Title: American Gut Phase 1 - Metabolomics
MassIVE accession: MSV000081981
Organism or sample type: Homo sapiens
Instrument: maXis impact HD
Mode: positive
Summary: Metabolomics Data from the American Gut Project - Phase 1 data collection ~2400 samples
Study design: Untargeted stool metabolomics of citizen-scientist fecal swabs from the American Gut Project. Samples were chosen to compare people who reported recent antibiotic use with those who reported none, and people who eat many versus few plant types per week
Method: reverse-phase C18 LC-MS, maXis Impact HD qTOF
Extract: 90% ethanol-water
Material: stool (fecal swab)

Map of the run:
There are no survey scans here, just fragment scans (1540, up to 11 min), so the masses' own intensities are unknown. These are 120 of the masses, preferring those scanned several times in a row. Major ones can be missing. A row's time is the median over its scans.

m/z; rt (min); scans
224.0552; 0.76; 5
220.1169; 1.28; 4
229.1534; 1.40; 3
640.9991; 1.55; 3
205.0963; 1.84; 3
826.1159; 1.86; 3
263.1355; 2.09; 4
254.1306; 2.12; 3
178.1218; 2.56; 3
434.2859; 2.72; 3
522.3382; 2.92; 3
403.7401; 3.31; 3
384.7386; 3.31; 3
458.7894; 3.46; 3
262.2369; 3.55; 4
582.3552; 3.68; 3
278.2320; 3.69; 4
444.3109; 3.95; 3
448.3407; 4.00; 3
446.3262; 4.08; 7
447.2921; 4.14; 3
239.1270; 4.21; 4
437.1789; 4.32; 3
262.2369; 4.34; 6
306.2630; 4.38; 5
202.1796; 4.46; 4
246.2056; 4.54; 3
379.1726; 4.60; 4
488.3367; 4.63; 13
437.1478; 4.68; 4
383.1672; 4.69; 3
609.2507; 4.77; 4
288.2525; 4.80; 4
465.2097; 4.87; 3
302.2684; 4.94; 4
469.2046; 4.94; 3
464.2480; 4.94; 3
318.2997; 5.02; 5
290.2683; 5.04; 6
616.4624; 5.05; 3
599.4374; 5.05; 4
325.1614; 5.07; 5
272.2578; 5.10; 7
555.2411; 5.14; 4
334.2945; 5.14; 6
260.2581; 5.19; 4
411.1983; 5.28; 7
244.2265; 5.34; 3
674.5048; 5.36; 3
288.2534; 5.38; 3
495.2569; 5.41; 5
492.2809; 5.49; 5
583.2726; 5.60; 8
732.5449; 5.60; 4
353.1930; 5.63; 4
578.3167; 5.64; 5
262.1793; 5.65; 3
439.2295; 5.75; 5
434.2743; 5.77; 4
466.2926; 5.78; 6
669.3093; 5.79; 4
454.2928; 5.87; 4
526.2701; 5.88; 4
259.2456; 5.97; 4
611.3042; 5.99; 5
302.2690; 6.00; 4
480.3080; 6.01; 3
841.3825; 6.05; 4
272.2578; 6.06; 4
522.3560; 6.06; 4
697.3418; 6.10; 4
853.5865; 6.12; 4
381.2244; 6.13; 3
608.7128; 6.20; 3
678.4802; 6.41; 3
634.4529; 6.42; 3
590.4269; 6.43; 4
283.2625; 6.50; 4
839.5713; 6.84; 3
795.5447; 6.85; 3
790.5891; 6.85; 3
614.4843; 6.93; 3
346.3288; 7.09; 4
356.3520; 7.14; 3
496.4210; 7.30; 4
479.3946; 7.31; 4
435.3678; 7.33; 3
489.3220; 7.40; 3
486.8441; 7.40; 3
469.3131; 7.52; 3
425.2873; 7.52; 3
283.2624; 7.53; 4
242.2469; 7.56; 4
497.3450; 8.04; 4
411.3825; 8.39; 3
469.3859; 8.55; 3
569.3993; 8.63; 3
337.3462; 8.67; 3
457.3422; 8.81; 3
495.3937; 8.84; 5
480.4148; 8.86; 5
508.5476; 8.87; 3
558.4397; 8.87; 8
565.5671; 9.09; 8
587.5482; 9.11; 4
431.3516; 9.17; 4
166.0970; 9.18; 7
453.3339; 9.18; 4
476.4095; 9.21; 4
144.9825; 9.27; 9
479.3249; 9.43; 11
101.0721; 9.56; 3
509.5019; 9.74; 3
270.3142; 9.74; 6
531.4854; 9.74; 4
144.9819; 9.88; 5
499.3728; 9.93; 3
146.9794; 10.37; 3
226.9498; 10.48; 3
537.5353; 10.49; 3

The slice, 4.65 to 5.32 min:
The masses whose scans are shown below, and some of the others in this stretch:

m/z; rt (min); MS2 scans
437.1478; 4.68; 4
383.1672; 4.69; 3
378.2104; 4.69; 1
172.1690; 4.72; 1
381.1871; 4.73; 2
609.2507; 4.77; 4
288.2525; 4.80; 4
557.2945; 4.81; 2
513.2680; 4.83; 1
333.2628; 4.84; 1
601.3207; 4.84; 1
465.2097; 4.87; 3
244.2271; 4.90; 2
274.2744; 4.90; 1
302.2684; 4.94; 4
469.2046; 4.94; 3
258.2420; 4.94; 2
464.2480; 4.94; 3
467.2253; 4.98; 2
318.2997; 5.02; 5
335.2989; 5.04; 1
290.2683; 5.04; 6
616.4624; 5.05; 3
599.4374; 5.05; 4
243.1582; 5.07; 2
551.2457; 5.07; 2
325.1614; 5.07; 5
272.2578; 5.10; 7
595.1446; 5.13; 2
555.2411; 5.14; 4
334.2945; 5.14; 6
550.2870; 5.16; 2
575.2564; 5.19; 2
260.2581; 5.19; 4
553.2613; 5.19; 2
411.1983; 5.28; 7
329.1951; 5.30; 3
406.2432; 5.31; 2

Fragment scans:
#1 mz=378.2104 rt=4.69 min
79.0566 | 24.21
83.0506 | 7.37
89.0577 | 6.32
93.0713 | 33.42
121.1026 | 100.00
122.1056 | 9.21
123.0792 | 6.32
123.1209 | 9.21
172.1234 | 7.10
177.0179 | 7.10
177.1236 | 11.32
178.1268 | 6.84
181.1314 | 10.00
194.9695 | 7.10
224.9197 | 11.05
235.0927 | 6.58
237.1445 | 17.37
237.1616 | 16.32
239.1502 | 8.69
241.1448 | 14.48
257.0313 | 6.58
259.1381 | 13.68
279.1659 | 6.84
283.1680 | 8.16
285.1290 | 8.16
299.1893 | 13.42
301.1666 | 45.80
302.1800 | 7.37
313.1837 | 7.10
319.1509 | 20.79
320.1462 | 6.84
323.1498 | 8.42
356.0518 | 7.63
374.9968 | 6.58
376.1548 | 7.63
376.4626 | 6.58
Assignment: The ion is C17H32NO8+. This scan alone may not settle the call.

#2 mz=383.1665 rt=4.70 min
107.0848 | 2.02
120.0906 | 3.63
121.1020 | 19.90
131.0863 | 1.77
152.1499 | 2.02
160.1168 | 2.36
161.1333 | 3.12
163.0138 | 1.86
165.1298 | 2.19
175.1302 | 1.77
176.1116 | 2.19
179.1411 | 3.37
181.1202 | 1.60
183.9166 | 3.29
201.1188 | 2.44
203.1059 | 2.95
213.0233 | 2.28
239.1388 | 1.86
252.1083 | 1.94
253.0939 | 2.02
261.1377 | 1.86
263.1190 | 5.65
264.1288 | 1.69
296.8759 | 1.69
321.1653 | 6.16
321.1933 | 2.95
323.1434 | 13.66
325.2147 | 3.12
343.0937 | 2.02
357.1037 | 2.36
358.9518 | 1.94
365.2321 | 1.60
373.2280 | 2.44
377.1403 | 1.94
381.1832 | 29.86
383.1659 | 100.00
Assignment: By mass alone: 161.1333 C12H17+, 131.0863 C10H11+, 121.1020 C9H13+.

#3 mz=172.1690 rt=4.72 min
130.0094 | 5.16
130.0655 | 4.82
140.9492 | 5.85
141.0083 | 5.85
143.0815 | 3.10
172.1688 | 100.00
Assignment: Ion formula probably C10H22NO+.

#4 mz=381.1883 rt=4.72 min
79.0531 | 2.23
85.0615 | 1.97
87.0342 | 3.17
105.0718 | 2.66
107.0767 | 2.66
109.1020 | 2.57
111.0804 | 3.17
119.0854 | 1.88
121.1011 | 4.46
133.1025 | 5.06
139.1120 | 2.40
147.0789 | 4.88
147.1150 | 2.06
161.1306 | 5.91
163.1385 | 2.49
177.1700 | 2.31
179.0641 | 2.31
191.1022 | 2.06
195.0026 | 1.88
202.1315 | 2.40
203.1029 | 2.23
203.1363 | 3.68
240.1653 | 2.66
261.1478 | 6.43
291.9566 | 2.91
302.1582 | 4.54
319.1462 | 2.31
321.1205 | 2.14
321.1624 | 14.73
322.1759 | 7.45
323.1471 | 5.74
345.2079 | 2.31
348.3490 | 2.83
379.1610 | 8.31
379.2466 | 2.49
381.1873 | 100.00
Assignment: Ion formula probably C18H30NaO7+.

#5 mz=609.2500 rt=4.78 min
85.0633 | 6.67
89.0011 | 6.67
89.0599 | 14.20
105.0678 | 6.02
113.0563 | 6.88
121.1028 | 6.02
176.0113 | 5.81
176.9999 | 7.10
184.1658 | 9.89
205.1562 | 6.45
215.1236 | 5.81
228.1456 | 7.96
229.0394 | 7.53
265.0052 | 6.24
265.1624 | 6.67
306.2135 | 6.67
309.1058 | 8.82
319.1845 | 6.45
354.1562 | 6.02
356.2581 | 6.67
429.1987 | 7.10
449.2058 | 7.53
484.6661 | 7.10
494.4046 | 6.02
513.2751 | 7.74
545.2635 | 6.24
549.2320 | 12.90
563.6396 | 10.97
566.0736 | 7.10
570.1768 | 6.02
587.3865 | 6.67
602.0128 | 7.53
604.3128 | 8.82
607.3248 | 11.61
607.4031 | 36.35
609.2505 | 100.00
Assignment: Losses from the precursor: C2H4O2 to 549.2320. By mass alone: 89.0599 C4H9O2+. Commonly read as 89.0599 (polyethylene glycol unit), though other structures fit.

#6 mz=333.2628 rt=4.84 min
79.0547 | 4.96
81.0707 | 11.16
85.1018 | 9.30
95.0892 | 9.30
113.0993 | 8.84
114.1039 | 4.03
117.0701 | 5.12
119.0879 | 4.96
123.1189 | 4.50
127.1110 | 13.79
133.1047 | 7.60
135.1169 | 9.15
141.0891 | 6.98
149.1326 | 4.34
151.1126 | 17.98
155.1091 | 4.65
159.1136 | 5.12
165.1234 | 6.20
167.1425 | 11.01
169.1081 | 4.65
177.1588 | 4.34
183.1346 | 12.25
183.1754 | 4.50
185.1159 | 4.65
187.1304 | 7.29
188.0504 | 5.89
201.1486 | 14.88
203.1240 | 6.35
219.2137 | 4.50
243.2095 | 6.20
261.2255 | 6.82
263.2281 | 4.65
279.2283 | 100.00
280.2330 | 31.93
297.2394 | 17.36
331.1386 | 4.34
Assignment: The ion is C18H37O5+. This scan alone may not settle the call.

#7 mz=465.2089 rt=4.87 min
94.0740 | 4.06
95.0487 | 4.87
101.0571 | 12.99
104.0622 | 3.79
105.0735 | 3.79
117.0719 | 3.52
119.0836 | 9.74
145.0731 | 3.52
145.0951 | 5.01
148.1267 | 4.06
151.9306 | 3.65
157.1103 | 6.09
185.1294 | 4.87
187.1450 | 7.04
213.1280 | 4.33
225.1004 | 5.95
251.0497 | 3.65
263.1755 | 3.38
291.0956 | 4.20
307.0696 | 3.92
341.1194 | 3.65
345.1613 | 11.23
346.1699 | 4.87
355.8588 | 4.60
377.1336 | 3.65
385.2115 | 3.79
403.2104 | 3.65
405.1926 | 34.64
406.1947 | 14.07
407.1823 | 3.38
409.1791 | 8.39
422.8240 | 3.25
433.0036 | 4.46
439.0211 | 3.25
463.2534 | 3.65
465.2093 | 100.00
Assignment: Ion formula probably C22H34NaO9+. This scan alone may not settle the call.

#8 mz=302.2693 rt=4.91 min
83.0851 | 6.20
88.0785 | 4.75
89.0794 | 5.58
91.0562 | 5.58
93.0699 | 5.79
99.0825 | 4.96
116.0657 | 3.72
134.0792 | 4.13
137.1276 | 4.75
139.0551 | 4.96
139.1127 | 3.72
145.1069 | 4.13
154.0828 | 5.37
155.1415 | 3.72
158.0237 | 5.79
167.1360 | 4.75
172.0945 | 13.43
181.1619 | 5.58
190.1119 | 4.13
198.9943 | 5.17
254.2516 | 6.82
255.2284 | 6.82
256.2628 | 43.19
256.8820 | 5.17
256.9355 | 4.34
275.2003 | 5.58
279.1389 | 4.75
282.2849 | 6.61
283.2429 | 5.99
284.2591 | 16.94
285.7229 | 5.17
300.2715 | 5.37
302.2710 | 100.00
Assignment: Ion formula probably C17H36NO3+.

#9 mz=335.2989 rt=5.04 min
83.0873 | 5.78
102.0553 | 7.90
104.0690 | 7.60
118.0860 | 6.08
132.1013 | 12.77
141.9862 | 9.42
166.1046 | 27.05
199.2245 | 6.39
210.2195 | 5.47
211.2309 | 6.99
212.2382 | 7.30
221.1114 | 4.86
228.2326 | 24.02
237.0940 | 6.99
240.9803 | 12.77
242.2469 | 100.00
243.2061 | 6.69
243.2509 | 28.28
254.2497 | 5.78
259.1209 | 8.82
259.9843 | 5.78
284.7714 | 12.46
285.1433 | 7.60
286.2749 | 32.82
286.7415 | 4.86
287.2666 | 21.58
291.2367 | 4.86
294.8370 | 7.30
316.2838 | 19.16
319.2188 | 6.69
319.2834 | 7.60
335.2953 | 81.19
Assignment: By mass alone: 118.0860 C5H12NO2+, 102.0553 C4H8NO2+.

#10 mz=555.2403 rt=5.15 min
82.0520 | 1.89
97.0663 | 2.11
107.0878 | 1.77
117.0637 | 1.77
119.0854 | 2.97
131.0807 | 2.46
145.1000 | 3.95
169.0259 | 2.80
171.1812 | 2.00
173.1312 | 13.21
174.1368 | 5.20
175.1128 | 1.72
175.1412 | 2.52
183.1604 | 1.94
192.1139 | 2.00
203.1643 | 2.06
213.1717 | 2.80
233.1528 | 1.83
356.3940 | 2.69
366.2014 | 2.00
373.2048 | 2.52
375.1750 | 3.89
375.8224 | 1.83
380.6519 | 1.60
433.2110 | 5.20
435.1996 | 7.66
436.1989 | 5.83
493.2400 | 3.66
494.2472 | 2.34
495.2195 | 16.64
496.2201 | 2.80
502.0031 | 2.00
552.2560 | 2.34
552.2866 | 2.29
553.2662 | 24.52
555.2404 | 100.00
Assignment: Ion formula probably C25H40NaO12+. This scan alone may not settle the call. (p = 0.79).
Annotated peaks:
  119.0854 C9H11+
  169.0259 C9H6NaO2+
  175.1128 C12H15O+
  203.1643 C11H23O3+
  233.1528 C13H22NaO2+
  433.2110 C20H33O10+
  435.1996 C21H32NaO8+
  493.2400 C24H38NaO9+ (loss of CH2O3)
  495.2195 C23H36NaO10+ (loss of C2H4O2)
  555.2404 precursor

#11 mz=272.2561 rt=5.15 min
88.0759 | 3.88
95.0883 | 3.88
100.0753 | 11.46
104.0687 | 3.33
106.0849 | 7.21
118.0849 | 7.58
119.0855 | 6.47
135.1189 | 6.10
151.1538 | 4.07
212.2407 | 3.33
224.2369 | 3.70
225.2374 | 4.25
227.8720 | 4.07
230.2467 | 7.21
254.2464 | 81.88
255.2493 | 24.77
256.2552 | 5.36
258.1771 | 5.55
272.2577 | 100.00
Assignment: Losses from the precursor: H2O to 254.2464.

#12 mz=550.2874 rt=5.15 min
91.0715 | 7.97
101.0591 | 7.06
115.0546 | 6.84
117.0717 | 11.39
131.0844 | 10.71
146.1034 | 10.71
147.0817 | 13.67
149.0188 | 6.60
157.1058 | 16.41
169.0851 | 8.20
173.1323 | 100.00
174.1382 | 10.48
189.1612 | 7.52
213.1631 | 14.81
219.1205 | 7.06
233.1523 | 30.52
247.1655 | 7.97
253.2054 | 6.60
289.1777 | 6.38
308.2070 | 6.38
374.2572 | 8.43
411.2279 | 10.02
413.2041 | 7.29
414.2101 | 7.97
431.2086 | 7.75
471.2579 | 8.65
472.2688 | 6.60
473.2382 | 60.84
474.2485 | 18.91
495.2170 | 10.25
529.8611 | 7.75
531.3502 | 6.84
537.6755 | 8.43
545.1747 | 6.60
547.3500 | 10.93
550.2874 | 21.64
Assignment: Ion formula probably C25H44NO12+. This scan alone may not settle the call. (p = 0.87).
Annotated peaks:
  101.0591 C5H9O2+
  115.0546 C9H7+
  147.0817 C10H11O+
  173.1323 C13H17+
  308.2070 C14H30NO6+
  374.2572 C19H36NO6+
  411.2279 C21H33NO7+•
  413.2041 C17H33O11+
  431.2086 C24H31O7+
  471.2579 C24H39O9+ (loss of CH5NO3)
  473.2382 C23H37O10+ (loss of C2H7NO2)
  474.2485 C23H38O10+•
  550.2874 precursor

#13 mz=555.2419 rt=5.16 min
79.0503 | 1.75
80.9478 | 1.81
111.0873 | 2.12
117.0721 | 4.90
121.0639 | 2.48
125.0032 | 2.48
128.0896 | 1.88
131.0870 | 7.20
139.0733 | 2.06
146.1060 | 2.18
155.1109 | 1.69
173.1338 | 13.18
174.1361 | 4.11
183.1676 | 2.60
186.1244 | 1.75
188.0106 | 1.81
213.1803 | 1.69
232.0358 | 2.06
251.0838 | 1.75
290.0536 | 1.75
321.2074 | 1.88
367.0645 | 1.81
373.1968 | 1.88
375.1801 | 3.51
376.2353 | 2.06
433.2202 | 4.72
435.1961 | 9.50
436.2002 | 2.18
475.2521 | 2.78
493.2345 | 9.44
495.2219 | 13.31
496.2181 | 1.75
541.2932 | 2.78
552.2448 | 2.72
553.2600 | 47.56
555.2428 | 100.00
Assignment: Ion formula probably C25H40NaO12+. This scan alone may not settle the call.

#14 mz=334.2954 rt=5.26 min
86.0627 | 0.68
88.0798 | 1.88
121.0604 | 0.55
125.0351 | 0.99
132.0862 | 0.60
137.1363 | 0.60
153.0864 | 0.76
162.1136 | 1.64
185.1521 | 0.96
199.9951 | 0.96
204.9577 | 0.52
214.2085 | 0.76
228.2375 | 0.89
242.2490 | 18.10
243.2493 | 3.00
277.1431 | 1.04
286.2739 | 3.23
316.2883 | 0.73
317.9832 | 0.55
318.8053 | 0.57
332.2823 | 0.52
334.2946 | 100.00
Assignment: Ion formula probably C18H40NO4+. This scan alone may not settle the call. (p = 0.81).
Annotated peaks:
  162.1136 C7H16NO3+
  242.2490 C15H32NO+ (loss of C3H8O3)
  286.2739 C17H36NO2+ (loss of CH4O2)
  334.2946 precursor

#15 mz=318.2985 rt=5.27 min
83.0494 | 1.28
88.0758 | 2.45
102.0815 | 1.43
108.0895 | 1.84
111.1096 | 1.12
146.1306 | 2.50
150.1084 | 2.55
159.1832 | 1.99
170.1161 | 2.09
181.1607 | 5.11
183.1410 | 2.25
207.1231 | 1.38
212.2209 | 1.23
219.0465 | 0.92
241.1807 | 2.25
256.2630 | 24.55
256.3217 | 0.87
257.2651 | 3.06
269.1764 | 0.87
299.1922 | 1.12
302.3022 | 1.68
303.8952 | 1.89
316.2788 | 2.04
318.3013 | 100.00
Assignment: Ion formula probably C18H40NO3+. This scan alone may not settle the call. (p = 0.87).
Annotated peaks:
  83.0494 C5H7O+
  88.0758 C4H10NO+
  256.2630 C16H34NO+ (loss of C2H6O2)
  318.3013 precursor

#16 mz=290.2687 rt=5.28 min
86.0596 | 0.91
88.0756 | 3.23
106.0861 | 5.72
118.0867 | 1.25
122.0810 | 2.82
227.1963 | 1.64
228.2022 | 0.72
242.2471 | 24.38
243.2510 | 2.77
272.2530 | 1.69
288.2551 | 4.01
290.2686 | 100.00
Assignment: Ion formula probably C16H36NO3+. This scan alone may not settle the call.

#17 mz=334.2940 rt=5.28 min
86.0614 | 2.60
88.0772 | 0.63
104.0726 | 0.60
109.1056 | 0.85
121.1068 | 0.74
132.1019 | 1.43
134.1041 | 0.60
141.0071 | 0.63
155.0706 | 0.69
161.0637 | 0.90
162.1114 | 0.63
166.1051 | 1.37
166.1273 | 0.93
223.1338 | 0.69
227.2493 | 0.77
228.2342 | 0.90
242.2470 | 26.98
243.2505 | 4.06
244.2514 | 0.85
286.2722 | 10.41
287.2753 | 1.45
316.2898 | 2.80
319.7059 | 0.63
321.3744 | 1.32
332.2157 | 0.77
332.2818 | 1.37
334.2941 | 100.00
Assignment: Ion formula probably C18H40NO4+. This scan alone may not settle the call.

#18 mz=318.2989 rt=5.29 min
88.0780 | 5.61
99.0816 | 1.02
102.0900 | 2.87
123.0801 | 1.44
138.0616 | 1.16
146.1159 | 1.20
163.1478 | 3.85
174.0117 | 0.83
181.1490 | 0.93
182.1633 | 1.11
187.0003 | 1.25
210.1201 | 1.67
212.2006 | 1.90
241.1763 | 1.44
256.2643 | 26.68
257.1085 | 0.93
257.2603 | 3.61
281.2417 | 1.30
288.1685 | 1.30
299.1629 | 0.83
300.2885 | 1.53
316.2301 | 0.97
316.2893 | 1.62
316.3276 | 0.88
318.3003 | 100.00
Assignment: The ion is C18H40NO3+. (p = 0.93). Class: Organonitrogen compounds. This scan alone may not settle the call.
Annotated peaks:
  123.0801 C8H11O+
  163.1478 C12H19+
  256.2643 C16H34NO+ (loss of C2H6O2)
  318.3003 precursor

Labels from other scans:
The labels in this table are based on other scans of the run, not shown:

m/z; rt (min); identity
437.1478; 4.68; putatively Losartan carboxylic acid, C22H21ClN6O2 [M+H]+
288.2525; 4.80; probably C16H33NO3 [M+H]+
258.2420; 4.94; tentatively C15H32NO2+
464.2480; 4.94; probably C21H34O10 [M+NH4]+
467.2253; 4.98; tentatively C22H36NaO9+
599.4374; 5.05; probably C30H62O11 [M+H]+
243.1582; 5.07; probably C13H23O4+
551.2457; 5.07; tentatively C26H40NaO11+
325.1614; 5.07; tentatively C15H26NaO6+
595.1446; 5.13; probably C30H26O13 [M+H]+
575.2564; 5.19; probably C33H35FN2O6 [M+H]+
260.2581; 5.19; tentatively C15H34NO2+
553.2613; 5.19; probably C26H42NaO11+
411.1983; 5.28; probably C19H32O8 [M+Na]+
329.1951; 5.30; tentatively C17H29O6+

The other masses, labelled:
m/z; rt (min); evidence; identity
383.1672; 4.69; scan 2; unknown
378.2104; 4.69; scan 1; probably C17H32NO8+
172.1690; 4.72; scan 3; tentatively C10H22NO+
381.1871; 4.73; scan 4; tentatively C18H30NaO7+
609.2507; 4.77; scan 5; unknown
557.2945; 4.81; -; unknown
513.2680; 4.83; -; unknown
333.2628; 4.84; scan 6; probably C18H37O5+
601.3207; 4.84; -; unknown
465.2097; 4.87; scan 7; tentatively C22H34NaO9+
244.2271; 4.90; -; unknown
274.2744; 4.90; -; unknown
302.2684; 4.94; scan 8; tentatively C17H36NO3+
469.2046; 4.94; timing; probably [M+Na]+ of the molecule that gives 464.2480 (C21H34O10)
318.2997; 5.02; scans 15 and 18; tentatively C18H40NO3+
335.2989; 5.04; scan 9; unknown
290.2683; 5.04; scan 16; tentatively C16H36NO3+
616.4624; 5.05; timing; probably [M+NH4]+ of the molecule that gives 599.4374 (C30H62O11)
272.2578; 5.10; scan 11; unknown
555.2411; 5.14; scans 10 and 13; tentatively C25H40NaO12+
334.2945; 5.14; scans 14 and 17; tentatively C18H40NO4+
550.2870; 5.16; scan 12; tentatively C25H44NO12+
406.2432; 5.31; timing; probably [M+NH4]+ of the molecule that gives 411.1983 (C19H32O8)

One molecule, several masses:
- At 4.94 min, 2 masses probably come from one molecule, C21H34O10: 464.2480 [M+NH4]+ and 469.2046 [M+Na]+.
- At 5.05 min, 2 masses probably come from one molecule, C30H62O11: 599.4374 [M+H]+ and 616.4624 [M+NH4]+.
- At 5.28 min, 2 masses probably come from one molecule, C19H32O8: 411.1983 [M+Na]+ and 406.2432 [M+NH4]+.